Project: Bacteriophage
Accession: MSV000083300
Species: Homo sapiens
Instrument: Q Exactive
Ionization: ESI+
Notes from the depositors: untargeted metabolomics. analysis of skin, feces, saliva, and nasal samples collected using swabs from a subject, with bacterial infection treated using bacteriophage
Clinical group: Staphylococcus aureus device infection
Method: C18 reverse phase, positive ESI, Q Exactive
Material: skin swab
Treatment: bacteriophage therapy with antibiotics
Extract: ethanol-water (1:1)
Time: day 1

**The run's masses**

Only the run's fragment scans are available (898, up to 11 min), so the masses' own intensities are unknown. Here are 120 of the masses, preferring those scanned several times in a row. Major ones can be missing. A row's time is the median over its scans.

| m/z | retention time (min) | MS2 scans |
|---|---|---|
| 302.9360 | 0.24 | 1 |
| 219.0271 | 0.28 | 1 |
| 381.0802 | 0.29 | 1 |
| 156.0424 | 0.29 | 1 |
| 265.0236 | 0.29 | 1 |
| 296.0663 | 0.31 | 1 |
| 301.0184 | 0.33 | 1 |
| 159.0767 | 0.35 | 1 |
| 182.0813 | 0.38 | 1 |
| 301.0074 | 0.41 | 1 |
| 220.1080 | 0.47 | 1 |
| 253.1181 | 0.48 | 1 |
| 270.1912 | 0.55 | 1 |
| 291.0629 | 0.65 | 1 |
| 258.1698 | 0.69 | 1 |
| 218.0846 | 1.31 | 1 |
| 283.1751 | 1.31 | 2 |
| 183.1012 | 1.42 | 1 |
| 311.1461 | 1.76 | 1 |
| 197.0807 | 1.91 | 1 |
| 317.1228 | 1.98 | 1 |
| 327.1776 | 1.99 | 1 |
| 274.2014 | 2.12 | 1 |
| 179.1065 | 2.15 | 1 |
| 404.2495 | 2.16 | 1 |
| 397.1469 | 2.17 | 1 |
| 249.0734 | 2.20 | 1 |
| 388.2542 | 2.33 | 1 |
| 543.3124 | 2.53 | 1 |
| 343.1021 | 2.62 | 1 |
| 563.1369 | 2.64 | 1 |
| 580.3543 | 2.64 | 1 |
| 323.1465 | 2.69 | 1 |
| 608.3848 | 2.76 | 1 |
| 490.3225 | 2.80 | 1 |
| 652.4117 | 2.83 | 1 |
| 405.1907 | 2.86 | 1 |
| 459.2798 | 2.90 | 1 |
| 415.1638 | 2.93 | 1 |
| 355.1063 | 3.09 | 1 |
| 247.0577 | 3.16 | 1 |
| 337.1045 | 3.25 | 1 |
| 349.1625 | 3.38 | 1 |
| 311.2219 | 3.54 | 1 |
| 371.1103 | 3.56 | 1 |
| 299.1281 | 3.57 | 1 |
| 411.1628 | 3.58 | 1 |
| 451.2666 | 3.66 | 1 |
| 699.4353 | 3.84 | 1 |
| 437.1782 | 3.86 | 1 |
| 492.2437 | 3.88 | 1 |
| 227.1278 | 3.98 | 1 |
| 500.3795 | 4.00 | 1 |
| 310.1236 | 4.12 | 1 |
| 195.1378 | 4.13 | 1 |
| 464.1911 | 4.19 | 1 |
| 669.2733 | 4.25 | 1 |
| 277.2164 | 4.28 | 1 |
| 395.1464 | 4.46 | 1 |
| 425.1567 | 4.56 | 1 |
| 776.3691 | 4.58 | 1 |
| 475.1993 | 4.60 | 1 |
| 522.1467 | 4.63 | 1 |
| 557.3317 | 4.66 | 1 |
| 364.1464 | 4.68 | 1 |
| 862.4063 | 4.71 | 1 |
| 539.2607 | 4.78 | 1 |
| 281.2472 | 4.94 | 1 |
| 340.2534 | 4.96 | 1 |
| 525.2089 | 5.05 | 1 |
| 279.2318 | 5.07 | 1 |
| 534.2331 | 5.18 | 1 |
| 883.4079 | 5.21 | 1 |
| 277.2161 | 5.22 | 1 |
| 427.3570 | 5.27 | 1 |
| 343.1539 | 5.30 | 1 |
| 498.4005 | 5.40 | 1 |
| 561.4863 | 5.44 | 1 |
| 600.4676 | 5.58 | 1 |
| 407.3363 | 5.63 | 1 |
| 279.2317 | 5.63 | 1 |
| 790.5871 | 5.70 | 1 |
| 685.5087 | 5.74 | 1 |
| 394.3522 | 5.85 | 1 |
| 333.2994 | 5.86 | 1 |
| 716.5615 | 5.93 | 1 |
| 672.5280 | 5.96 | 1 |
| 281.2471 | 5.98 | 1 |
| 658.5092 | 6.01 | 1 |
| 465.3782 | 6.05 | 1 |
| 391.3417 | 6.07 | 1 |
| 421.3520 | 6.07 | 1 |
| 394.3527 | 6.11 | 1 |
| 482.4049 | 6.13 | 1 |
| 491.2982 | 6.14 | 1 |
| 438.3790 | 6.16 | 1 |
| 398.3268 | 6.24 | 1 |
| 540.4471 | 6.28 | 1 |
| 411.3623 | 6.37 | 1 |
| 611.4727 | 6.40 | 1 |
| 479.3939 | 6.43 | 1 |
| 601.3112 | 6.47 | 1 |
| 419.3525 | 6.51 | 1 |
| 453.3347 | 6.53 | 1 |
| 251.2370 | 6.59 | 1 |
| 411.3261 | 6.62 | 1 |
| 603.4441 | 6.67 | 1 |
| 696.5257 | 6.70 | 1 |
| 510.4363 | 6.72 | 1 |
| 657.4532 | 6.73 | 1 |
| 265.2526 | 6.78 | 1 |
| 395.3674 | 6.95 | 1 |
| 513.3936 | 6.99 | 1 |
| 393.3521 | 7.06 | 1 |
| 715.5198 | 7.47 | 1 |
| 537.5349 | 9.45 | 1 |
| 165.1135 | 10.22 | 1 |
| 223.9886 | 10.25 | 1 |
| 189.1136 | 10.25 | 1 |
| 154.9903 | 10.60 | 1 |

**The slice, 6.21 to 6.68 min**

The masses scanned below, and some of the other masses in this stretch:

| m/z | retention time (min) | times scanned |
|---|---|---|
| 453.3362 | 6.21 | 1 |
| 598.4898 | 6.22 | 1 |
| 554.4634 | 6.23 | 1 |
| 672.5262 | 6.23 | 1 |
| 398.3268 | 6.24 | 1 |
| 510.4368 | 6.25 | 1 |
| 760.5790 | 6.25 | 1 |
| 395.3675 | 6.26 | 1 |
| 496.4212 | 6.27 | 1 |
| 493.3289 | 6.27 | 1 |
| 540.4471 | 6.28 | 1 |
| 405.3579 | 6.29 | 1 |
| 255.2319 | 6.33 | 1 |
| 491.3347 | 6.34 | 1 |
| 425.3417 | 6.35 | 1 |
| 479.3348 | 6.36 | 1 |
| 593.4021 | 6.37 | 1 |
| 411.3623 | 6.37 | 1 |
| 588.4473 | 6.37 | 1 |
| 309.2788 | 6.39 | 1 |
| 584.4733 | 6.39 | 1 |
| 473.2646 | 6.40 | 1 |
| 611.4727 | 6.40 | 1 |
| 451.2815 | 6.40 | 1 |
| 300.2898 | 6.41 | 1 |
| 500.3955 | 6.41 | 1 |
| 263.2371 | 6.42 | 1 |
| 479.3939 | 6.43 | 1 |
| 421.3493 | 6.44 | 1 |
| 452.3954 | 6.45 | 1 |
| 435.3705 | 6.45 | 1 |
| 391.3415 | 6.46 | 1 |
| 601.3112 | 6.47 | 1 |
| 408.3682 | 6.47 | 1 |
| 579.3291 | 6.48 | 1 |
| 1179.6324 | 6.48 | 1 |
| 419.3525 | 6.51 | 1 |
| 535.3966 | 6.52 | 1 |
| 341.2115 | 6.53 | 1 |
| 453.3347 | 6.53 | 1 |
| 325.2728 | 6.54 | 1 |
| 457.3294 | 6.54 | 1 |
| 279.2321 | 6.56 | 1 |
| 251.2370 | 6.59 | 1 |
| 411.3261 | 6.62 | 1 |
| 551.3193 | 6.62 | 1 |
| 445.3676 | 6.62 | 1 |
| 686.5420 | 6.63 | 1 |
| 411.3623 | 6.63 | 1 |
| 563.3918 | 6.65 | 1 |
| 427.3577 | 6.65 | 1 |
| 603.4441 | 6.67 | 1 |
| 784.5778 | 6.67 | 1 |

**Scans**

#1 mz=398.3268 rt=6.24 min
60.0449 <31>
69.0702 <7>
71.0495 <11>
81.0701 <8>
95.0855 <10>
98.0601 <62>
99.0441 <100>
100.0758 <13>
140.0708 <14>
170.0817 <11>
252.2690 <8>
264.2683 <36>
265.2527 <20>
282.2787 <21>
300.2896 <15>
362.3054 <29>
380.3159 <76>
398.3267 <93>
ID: Best ion formula, uncertain: C23H44NO4+. Confidence 0.89.
Assigned peaks: 60.0449 C2H6NO+; 69.0702 C5H9+; 71.0495 C4H7O+; 81.0701 C6H9+; 95.0855 C7H11+; 98.0601 C5H8NO+; 99.0441 C5H7O2+; 100.0758 C5H10NO+; 140.0708 C7H10NO2+; 170.0817 C8H12NO3+; 252.2690 C17H34N+; 264.2683 C18H34N+; 265.2527 C18H33O+; 282.2787 C18H36NO+; 300.2896 C18H38NO2+; 362.3054 C23H40NO2+; 380.3159 C23H42NO3+; 398.3267 C23H44NO4+ precursor

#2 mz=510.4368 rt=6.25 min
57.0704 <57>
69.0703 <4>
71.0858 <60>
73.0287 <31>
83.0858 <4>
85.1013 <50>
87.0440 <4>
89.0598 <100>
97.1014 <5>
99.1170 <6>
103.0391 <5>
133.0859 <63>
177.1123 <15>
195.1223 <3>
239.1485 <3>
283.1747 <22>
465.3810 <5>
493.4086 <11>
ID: Tentatively CCCCCCCCCCCCCCCOCCOCCOCCOCCOCCOCCO or a related isomer (C27H56O7, [M+NH4]+). Confidence 0.64.
Assigned peaks: 57.0704 C4H9+; 69.0703 C5H9+; 71.0858 C5H11+; 73.0287 C3H5O2+; 85.1013 C6H13+; 87.0440 C4H7O2+; 97.1014 C7H13+; 99.1170 C7H15+; 103.0391 C4H7O3+; 283.1747 C12H27O7+; 493.4086 C27H57O7+

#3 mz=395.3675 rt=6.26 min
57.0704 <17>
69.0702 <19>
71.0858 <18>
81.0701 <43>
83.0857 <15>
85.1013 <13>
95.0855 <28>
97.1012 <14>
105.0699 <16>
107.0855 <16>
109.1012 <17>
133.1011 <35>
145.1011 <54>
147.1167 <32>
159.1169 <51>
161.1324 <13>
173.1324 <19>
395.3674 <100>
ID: C29H47+; most likely C29H50O2 as [M+H-2H2O]+. No structure assigned. Confidence 0.86.
Assigned peaks: 57.0704 C4H9+; 69.0702 C5H9+; 71.0858 C5H11+; 81.0701 C6H9+; 83.0857 C6H11+; 85.1013 C6H13+; 95.0855 C7H11+; 97.1012 C7H13+; 105.0699 C8H9+; 107.0855 C8H11+; 109.1012 C8H13+; 133.1011 C10H13+; 145.1011 C11H13+; 147.1167 C11H15+; 159.1169 C12H15+; 161.1324 C12H17+; 173.1324 C13H17+; 395.3674 C29H47+ precursor

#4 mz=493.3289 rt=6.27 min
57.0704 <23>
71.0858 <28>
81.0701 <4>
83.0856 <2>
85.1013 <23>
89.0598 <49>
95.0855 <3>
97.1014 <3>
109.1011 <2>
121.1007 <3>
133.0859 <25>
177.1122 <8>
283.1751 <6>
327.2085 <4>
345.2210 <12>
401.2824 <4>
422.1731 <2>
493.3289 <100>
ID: Best ion formula, uncertain: C30H46NaO4+. Another ion of the same compound would help confirm this. Confidence 0.87.
Assigned peaks: 57.0704 C4H9+; 71.0858 C5H11+; 81.0701 C6H9+; 83.0856 C6H11+; 85.1013 C6H13+; 95.0855 C7H11+; 97.1014 C7H13+; 109.1011 C8H13+; 121.1007 C9H13+; 401.2824 C27H38NaO+; 493.3289 C30H46NaO4+ precursor

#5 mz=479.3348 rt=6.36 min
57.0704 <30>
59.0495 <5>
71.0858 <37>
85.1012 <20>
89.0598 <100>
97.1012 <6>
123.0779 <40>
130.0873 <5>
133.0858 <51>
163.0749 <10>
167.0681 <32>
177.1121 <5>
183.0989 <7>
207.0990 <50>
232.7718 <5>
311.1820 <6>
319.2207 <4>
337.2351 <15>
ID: C26H48NaO6+; most likely C26H48O6 as [M+Na]+. No structure assigned. A better scan would help confirm this. Confidence 0.75.
Assigned peaks: 57.0704 C4H9+; 59.0495 C3H7O+; 71.0858 C5H11+; 85.1012 C6H13+; 97.1012 C7H13+; 123.0779 C6H12NaO+; 163.0749 C10H11O2+; 167.0681 C7H12NaO3+; 183.0989 C8H16NaO3+; 207.0990 C10H16NaO3+; 311.1820 C15H28NaO5+; 337.2351 C18H34NaO4+

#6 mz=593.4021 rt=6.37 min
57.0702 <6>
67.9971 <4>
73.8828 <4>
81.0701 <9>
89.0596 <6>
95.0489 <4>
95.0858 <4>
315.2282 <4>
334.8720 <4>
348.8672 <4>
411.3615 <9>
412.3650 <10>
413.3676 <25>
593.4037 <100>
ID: Composition C32H58NaO8+; not identified further. Another ion of the same compound would help confirm this.

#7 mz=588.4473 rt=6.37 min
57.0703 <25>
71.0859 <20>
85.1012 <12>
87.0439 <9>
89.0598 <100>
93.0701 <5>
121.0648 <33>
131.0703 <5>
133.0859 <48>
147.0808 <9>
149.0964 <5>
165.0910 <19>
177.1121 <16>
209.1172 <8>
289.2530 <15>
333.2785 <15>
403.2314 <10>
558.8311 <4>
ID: Tentatively CCCCCCCCCCCCc1ccc(OCCOCCOCCOCCOCCOCCOCCO)cc1 or a related isomer (C32H58O8, [M+NH4]+). Confidence 0.52.
Assigned peaks: 57.0703 C4H9+; 71.0859 C5H11+; 85.1012 C6H13+; 87.0439 C4H7O2+; 93.0701 C7H9+; 121.0648 C8H9O+; 131.0703 C6H11O3+; 147.0808 C10H11O+; 149.0964 C10H13O+; 165.0910 C10H13O2+; 209.1172 C12H17O3+; 289.2530 C20H33O+
Possible structures for C32H58O8 [M+NH4]+ (probability): CCCCCCCCCCCCc1ccc(OCCOCCOCCOCCOCCOCCOCCO)cc1: 0.09; CCCCCCCCCCC(C)c1ccc(OCCOCCOCCOCCOCCOCCOCCO)cc1 (in silico): 0.03; other: 0.88

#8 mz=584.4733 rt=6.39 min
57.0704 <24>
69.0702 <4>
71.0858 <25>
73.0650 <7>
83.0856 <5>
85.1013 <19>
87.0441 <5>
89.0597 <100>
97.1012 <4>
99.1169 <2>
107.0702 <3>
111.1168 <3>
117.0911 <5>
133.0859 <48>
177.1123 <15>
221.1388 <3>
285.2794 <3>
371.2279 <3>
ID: Tentatively CCCCCCCCCCCCCCOCCOCCOCCOCCOCCOCCOCCOCCO or a related isomer (C30H62O9, [M+NH4]+). Confidence 0.50. Likely class: Organooxygen compounds.
Assigned peaks: 57.0704 C4H9+; 71.0858 C5H11+; 73.0650 C4H9O+; 83.0856 C6H11+; 85.1013 C6H13+; 87.0441 C4H7O2+; 89.0597 C4H9O2+; 97.1012 C7H13+; 117.0911 C6H13O2+; 133.0859 C6H13O3+; 177.1123 C8H17O4+

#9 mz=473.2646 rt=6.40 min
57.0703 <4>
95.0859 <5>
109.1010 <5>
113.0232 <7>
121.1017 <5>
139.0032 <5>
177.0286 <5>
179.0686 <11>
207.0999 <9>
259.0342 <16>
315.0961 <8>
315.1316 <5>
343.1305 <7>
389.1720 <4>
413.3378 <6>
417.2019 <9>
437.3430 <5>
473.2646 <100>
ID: C22H43NaO7P+; most likely C22H43O7P as [M+Na]+. No structure assigned. Confidence 0.81.
Assigned peaks: 57.0703 C4H9+; 95.0859 C7H11+; 109.1010 C8H13+; 113.0232 C5H5O3+; 121.1017 C9H13+; 177.0286 C4H11NaO4P+; 179.0686 C8H12NaO3+; 207.0999 C10H16NaO3+; 259.0342 C8H13NaO6P+; 315.0961 C12H21NaO6P+; 417.2019 C18H35NaO7P+; 473.2646 C22H43NaO7P+ precursor

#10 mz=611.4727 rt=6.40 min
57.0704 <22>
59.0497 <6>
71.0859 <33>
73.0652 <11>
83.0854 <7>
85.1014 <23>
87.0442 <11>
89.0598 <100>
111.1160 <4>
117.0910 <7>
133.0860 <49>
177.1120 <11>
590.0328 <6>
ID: Tentatively CCCCCCCCCCCCCCOCCOCCOCCOCCOCCOCCOCCOCCOCCO or a related isomer (C32H66O10, [M+H]+). Confidence 0.56. Likely class: Organooxygen compounds.
Assigned peaks: 57.0704 C4H9+; 59.0497 C3H7O+; 71.0859 C5H11+; 73.0652 C4H9O+; 83.0854 C6H11+; 85.1014 C6H13+; 87.0442 C4H7O2+; 89.0598 C4H9O2+; 111.1160 C8H15+; 117.0910 C6H13O2+; 133.0860 C6H13O3+; 177.1120 C8H17O4+

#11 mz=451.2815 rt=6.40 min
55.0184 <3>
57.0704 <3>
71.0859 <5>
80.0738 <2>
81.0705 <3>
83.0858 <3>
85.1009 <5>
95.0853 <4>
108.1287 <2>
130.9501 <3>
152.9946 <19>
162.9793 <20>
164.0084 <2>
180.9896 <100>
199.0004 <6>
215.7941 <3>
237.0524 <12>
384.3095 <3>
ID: Appears at about the same time as scan 9, and together they fit one molecule, C22H43O7P, as [M+Na]+ there and [M+H]+ here. The ion is then C22H44O7P+.
Assigned peaks: 71.0859 C5H11+; 85.1009 C6H13+; 95.0853 C7H11+; 152.9946 C3H6O5P+; 162.9793 C4H4O5P+; 180.9896 C4H6O6P+; 199.0004 C4H8O7P+; 237.0524 C8H14O6P+

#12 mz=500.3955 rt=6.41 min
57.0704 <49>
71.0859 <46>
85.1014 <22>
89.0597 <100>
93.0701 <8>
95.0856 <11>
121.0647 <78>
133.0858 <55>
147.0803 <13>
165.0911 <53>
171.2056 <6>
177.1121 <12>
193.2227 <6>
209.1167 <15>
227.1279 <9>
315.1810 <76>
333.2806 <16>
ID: Tentatively CCCCCCCCCCCCc1ccc(OCCOCCOCCOCCOCCO)cc1 or a related isomer (C28H50O6, [M+NH4]+). Confidence 0.51. Likely class: Benzene and substituted derivatives.
Assigned peaks: 57.0704 C4H9+; 71.0859 C5H11+; 85.1014 C6H13+; 93.0701 C7H9+; 95.0856 C7H11+; 121.0647 C8H9O+; 147.0803 C10H11O+; 165.0911 C10H13O2+; 209.1167 C12H17O3+; 227.1279 C12H19O4+; 315.1810 C16H27O6+
Possible structures for C28H50O6 [M+NH4]+ (probability): CCCCCCCCCCCCc1ccc(OCCOCCOCCOCCOCCO)cc1: 0.17; CCCCCCCCCC(C)(C)c1ccc(OCCOCCOCCOCCOCCO)cc1 (in silico): 0.05; other: 0.78

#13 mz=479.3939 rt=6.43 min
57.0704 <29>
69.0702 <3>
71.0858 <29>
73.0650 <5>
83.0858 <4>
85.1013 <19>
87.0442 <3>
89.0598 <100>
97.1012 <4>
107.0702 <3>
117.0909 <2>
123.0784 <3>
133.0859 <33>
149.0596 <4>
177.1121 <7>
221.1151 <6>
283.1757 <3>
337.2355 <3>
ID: Tentatively 3,6,9,12,15,18-Hexaoxadotriacontan-1-ol, CCCCCCCCCCCCCCOCCOCCOCCOCCOCCOCCO or a related isomer (C26H54O7, [M+H]+). Confidence 0.67.
Assigned peaks: 57.0704 C4H9+; 71.0858 C5H11+; 73.0650 C4H9O+; 85.1013 C6H13+

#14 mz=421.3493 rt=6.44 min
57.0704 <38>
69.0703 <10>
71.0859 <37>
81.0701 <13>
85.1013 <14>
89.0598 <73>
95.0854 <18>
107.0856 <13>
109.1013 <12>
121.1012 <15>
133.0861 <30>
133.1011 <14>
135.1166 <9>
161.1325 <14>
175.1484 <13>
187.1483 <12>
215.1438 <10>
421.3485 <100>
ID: Best ion formula, uncertain: C27H47O3+. What was isolated is the M+2 isotope of that ion. Confidence 0.50.

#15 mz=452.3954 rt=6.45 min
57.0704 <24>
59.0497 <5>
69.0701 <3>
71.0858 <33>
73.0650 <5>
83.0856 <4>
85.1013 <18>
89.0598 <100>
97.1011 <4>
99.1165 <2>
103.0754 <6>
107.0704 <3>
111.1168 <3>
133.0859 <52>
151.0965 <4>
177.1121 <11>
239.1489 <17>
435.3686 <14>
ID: Tentatively CCCCCCCCCCCCCCOCCOCCOCCOCCOCCO or a related isomer (C24H50O6, [M+NH4]+). Confidence 0.55. Likely class: Organooxygen compounds.
Assigned peaks: 57.0704 C4H9+; 59.0497 C3H7O+; 71.0858 C5H11+; 73.0650 C4H9O+; 83.0856 C6H11+; 85.1013 C6H13+; 103.0754 C5H11O2+; 151.0965 C6H15O4+; 239.1489 C10H23O6+; 435.3686 C24H51O6+

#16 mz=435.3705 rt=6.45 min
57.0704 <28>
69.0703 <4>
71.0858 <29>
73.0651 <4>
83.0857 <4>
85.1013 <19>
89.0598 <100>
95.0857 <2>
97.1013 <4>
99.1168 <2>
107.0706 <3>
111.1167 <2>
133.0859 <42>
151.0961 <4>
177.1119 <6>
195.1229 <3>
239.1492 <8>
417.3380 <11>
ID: Appears at about the same time as scan 15, and together they fit one molecule, C24H50O6, as [M+NH4]+ there and [M+H]+ here. From this scan alone: Low-mass fragments fit 133.0859 C6H13O3+, 89.0598 C4H9O2+, 85.1013 C6H13+, 71.0858 C5H11+, 57.0704 C4H9+. Possible markers: 133.0859 (polyethylene glycol unit), 89.0598 (polyethylene glycol unit).

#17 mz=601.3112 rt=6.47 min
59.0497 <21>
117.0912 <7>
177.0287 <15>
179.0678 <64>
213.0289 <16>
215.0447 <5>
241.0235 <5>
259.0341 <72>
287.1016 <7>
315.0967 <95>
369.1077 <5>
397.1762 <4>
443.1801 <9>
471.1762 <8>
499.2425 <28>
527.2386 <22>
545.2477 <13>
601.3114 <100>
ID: C28H51NaO10P+; most likely C28H51O10P as [M+Na]+. No structure assigned. Confidence 0.81.
Assigned peaks: 59.0497 C3H7O+; 117.0912 C6H13O2+; 177.0287 C4H11NaO4P+; 179.0678 C8H12NaO3+; 213.0289 C7H11NaO4P+; 215.0447 C7H13NaO4P+; 241.0235 C8H11NaO5P+; 259.0341 C8H13NaO6P+; 287.1016 C11H21NaO5P+; 315.0967 C12H21NaO6P+; 369.1077 C15H23NaO7P+; 397.1762 C18H31NaO6P+; 443.1801 C19H33NaO8P+; 471.1762 C20H33NaO9P+; 499.2425 C23H41NaO8P+; 527.2386 C24H41NaO9P+; 545.2477 C24H43NaO10P+; 601.3114 C28H51NaO10P+ precursor

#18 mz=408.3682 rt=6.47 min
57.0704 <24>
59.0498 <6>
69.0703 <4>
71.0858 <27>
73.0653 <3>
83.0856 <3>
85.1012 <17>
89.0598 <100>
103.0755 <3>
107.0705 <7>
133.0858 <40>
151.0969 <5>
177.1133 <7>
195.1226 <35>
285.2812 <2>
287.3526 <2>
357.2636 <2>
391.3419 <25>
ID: Tentatively 2-[2-[2-(2-tetradecoxyethoxy)ethoxy]ethoxy]ethanol, CCCCCCCCCCCCCCOCCOCCOCCOCCO or a related isomer (C22H46O5, [M+NH4]+). Confidence 0.69. Likely class: Organooxygen compounds.
Assigned peaks: 57.0704 C4H9+; 59.0498 C3H7O+; 71.0858 C5H11+; 85.1012 C6H13+; 107.0705 C4H11O3+; 151.0969 C6H15O4+; 195.1226 C8H19O5+; 391.3419 C22H47O5+

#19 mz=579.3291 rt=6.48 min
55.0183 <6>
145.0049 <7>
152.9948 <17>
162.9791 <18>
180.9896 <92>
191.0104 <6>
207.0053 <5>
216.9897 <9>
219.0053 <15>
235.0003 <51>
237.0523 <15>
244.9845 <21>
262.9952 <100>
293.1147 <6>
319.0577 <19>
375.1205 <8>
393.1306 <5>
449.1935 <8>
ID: Appears at about the same time as scan 17, and the two masses fit one molecule, C28H51O10P, as [M+Na]+ there and [M+H]+ here. So this ion is probably C28H52O10P+.
Assigned peaks: 55.0183 C3H3O+; 145.0049 C5H6O3P+; 152.9948 C3H6O5P+; 162.9791 C4H4O5P+; 180.9896 C4H6O6P+; 191.0104 C6H8O5P+; 207.0053 C6H8O6P+; 216.9897 C7H6O6P+; 219.0053 C7H8O6P+; 235.0003 C7H8O7P+; 237.0523 C8H14O6P+; 244.9845 C8H6O7P+; 262.9952 C8H8O8P+; 293.1147 C12H22O6P+; 393.1306 C16H26O9P+; 449.1935 C20H34O9P+

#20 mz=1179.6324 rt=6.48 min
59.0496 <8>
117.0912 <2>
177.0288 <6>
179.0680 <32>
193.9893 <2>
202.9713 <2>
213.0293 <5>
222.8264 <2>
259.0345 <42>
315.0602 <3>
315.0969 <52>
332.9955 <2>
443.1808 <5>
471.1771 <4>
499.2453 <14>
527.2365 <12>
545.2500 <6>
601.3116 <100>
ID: Appears at about the same time as scan 17, and together they fit one molecule, C28H51O10P, as [M+Na]+ there and [2M+Na]+ here. That would make the ion C56H102NaO20P2+.
Assigned peaks: 59.0496 C3H7O+; 177.0288 C4H11NaO4P+; 179.0680 C8H12NaO3+; 213.0293 C7H11NaO4P+; 259.0345 C8H13NaO6P+; 315.0969 C12H21NaO6P+

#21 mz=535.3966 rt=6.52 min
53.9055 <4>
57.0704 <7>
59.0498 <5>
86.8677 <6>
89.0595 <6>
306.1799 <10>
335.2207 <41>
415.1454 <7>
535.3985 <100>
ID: Best ion formula, uncertain: C30H56NaO6+. A better scan would help confirm this.

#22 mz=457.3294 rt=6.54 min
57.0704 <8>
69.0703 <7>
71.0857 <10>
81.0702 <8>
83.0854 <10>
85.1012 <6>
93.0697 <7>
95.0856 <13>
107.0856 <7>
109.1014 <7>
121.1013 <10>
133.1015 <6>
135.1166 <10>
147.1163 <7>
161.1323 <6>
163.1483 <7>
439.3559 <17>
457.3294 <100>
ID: Low-mass fragments fit 163.1483 C12H19+, 161.1323 C12H17+, 135.1166 C10H15+, 133.1015 C10H13+, 121.1013 C9H13+, 109.1014 C8H13+, 107.0856 C8H11+, 95.0856 C7H11+, 93.0697 C7H9+, 85.1012 C6H13+, 83.0854 C6H11+, 81.0702 C6H9+, 71.0857 C5H11+, 69.0703 C5H9+.

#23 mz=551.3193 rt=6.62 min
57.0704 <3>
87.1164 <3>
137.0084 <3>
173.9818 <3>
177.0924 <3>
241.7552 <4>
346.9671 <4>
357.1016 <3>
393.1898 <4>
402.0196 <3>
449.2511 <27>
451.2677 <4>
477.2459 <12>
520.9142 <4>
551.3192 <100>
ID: C28H48NaO9+; most likely C28H48O9 as [M+Na]+. No structure assigned. Another ion of the same compound would help confirm this. Confidence 0.82.
Assigned peaks: 57.0704 C4H9+; 87.1164 C6H15+; 137.0084 C3H5O6+; 393.1898 C19H30NaO7+; 449.2511 C23H38NaO7+; 477.2459 C24H38NaO8+; 551.3192 C28H48NaO9+ precursor

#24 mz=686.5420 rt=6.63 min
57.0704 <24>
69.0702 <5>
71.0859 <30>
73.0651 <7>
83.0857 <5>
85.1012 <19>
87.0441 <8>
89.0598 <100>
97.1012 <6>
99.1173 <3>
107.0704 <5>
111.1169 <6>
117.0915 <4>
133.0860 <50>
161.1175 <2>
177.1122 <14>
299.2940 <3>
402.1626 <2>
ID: Tentatively CCCCCCCCCCCCCCCOCCOCCOCCOCCOCCOCCOCCOCCOCCOCCO or a related isomer (C35H72O11, [M+NH4]+). Confidence 0.52.
Assigned peaks: 57.0704 C4H9+; 69.0702 C5H9+; 71.0859 C5H11+; 73.0651 C4H9O+; 83.0857 C6H11+; 85.1012 C6H13+; 87.0441 C4H7O2+; 89.0598 C4H9O2+; 97.1012 C7H13+; 107.0704 C4H11O3+; 111.1169 C8H15+; 117.0915 C6H13O2+; 133.0860 C6H13O3+; 177.1122 C8H17O4+
Possible structures for C35H72O11 [M+NH4]+ (probability): CCCCCCCCCCCCCCCOCCOCCOCCOCCOCCOCCOCCOCCOCCOCCO: 0.40; other: 0.60

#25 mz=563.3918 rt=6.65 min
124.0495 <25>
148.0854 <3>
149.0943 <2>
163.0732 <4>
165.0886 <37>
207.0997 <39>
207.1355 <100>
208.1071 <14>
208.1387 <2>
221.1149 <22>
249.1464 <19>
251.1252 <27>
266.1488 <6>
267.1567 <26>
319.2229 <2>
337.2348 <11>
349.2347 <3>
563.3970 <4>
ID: Candidate ion formulas, none certain: C31H56NaO7+ 0.14.

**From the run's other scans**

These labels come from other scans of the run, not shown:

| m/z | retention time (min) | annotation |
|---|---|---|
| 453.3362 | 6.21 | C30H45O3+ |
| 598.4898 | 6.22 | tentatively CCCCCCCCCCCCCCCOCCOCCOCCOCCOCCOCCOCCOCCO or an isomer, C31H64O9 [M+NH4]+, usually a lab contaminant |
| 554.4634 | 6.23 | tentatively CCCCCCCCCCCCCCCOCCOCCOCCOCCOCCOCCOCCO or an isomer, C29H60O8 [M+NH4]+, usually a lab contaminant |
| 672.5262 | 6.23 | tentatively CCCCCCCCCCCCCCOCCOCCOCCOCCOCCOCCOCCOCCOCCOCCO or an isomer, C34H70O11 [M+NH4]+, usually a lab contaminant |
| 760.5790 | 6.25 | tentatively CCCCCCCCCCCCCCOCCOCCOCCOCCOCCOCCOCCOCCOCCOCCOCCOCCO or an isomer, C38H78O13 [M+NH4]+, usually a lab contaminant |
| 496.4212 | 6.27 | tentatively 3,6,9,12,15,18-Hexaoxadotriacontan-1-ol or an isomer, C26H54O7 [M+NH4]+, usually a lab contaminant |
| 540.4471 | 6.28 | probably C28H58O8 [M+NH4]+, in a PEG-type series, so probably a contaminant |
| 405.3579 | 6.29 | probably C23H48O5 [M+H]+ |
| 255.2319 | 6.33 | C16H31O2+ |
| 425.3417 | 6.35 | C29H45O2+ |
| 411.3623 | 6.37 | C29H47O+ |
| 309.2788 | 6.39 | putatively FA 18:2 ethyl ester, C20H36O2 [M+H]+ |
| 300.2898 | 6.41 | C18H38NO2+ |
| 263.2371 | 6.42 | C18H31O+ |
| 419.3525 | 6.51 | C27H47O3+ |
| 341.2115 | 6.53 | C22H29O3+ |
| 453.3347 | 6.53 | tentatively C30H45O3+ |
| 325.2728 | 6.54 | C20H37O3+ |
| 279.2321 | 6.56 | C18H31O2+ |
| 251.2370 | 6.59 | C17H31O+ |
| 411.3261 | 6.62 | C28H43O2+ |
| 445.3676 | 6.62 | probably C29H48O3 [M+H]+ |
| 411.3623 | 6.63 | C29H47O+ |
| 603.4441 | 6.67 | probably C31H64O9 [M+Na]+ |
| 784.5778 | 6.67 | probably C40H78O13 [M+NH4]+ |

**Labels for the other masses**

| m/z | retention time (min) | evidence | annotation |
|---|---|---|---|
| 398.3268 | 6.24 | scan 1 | tentatively C23H44NO4+ |
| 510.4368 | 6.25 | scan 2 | tentatively CCCCCCCCCCCCCCCOCCOCCOCCOCCOCCOCCO or an isomer, C27H56O7 [M+NH4]+, usually a lab contaminant |
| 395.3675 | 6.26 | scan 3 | probably C29H50O2 [M+H-2H2O]+ |
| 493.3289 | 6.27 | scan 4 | tentatively C30H46NaO4+ |
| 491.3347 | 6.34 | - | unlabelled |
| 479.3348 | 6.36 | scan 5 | probably C26H48O6 [M+Na]+ |
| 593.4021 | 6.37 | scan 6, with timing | probably [M+Na]+ of the molecule that gives 588.4473 (tentatively CCCCCCCCCCCCc1ccc(OCCOCCOCCOCCOCCOCCOCCO)cc1 or an isomer), usually a lab contaminant |
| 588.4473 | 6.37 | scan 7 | tentatively CCCCCCCCCCCCc1ccc(OCCOCCOCCOCCOCCOCCOCCO)cc1 or an isomer, C32H58O8 [M+NH4]+, usually a lab contaminant |
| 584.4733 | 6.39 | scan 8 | tentatively CCCCCCCCCCCCCCOCCOCCOCCOCCOCCOCCOCCOCCO or an isomer, C30H62O9 [M+NH4]+, usually a lab contaminant |
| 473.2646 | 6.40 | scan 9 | probably C22H43O7P [M+Na]+ |
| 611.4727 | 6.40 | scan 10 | tentatively CCCCCCCCCCCCCCOCCOCCOCCOCCOCCOCCOCCOCCOCCO or an isomer, C32H66O10 [M+H]+, usually a lab contaminant |
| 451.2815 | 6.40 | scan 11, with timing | probably [M+H]+ of the molecule that gives 473.2646 (C22H43O7P) |
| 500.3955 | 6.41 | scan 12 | tentatively CCCCCCCCCCCCc1ccc(OCCOCCOCCOCCOCCO)cc1 or an isomer, C28H50O6 [M+NH4]+, usually a lab contaminant |
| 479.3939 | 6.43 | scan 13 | tentatively 3,6,9,12,15,18-Hexaoxadotriacontan-1-ol or an isomer, C26H54O7 [M+H]+, usually a lab contaminant |
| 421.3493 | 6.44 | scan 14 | perhaps an isotope peak of C27H47O3+ |
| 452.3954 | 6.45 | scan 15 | tentatively CCCCCCCCCCCCCCOCCOCCOCCOCCOCCO or an isomer, C24H50O6 [M+NH4]+, usually a lab contaminant |
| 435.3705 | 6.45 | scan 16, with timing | probably [M+H]+ of the molecule that gives 452.3954 (tentatively CCCCCCCCCCCCCCOCCOCCOCCOCCOCCO or an isomer), usually a lab contaminant |
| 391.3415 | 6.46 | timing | probably [M+H]+ of the molecule that gives 408.3682 (C22H46O5), usually a lab contaminant |
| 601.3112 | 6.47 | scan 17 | probably C28H51O10P [M+Na]+ |
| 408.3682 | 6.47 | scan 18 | tentatively 2-[2-[2-(2-tetradecoxyethoxy)ethoxy]ethoxy]ethanol or an isomer, C22H46O5 [M+NH4]+, usually a lab contaminant |
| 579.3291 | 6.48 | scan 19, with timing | probably [M+H]+ of the molecule that gives 601.3112 (C28H51O10P) |
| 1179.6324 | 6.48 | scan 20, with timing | probably [2M+Na]+ of the molecule that gives 601.3112 (C28H51O10P) |
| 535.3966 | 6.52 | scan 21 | tentatively C30H56NaO6+ |
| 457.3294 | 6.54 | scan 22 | unlabelled |
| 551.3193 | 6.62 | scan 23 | probably C28H48O9 [M+Na]+ |
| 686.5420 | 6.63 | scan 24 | tentatively CCCCCCCCCCCCCCCOCCOCCOCCOCCOCCOCCOCCOCCOCCOCCO or an isomer, C35H72O11 [M+NH4]+, usually a lab contaminant |
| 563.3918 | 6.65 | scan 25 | unlabelled |
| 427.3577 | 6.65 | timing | probably [M+H-H2O]+ of the molecule that gives 445.3676 (C29H48O3) |

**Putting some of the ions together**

- At 6.37 min, 2 masses probably come from one molecule, tentatively CCCCCCCCCCCCc1ccc(OCCOCCOCCOCCOCCOCCOCCO)cc1 or an isomer (C32H58O8), usually a lab contaminant: 588.4473 [M+NH4]+ and 593.4021 [M+Na]+.
- At 6.40 min, 2 masses probably come from one molecule, C22H43O7P: 473.2646 [M+Na]+ and 451.2815 [M+H]+.
- At 6.45 min, 2 masses probably come from one molecule, tentatively CCCCCCCCCCCCCCOCCOCCOCCOCCOCCO or an isomer (C24H50O6), usually a lab contaminant: 452.3954 [M+NH4]+ and 435.3705 [M+H]+.
- At 6.47 min, 3 masses probably come from one molecule, C28H51O10P: 601.3112 [M+Na]+, 579.3291 [M+H]+ and 1179.6324 [2M+Na]+.
- At 6.47 min, 2 masses probably come from one molecule, tentatively 2-[2-[2-(2-tetradecoxyethoxy)ethoxy]ethoxy]ethanol or an isomer (C22H46O5), usually a lab contaminant: 408.3682 [M+NH4]+ and 391.3415 [M+H]+.
- At 6.62 min, 2 masses probably come from one molecule, C29H48O3: 445.3676 [M+H]+ and 427.3577 [M+H-H2O]+.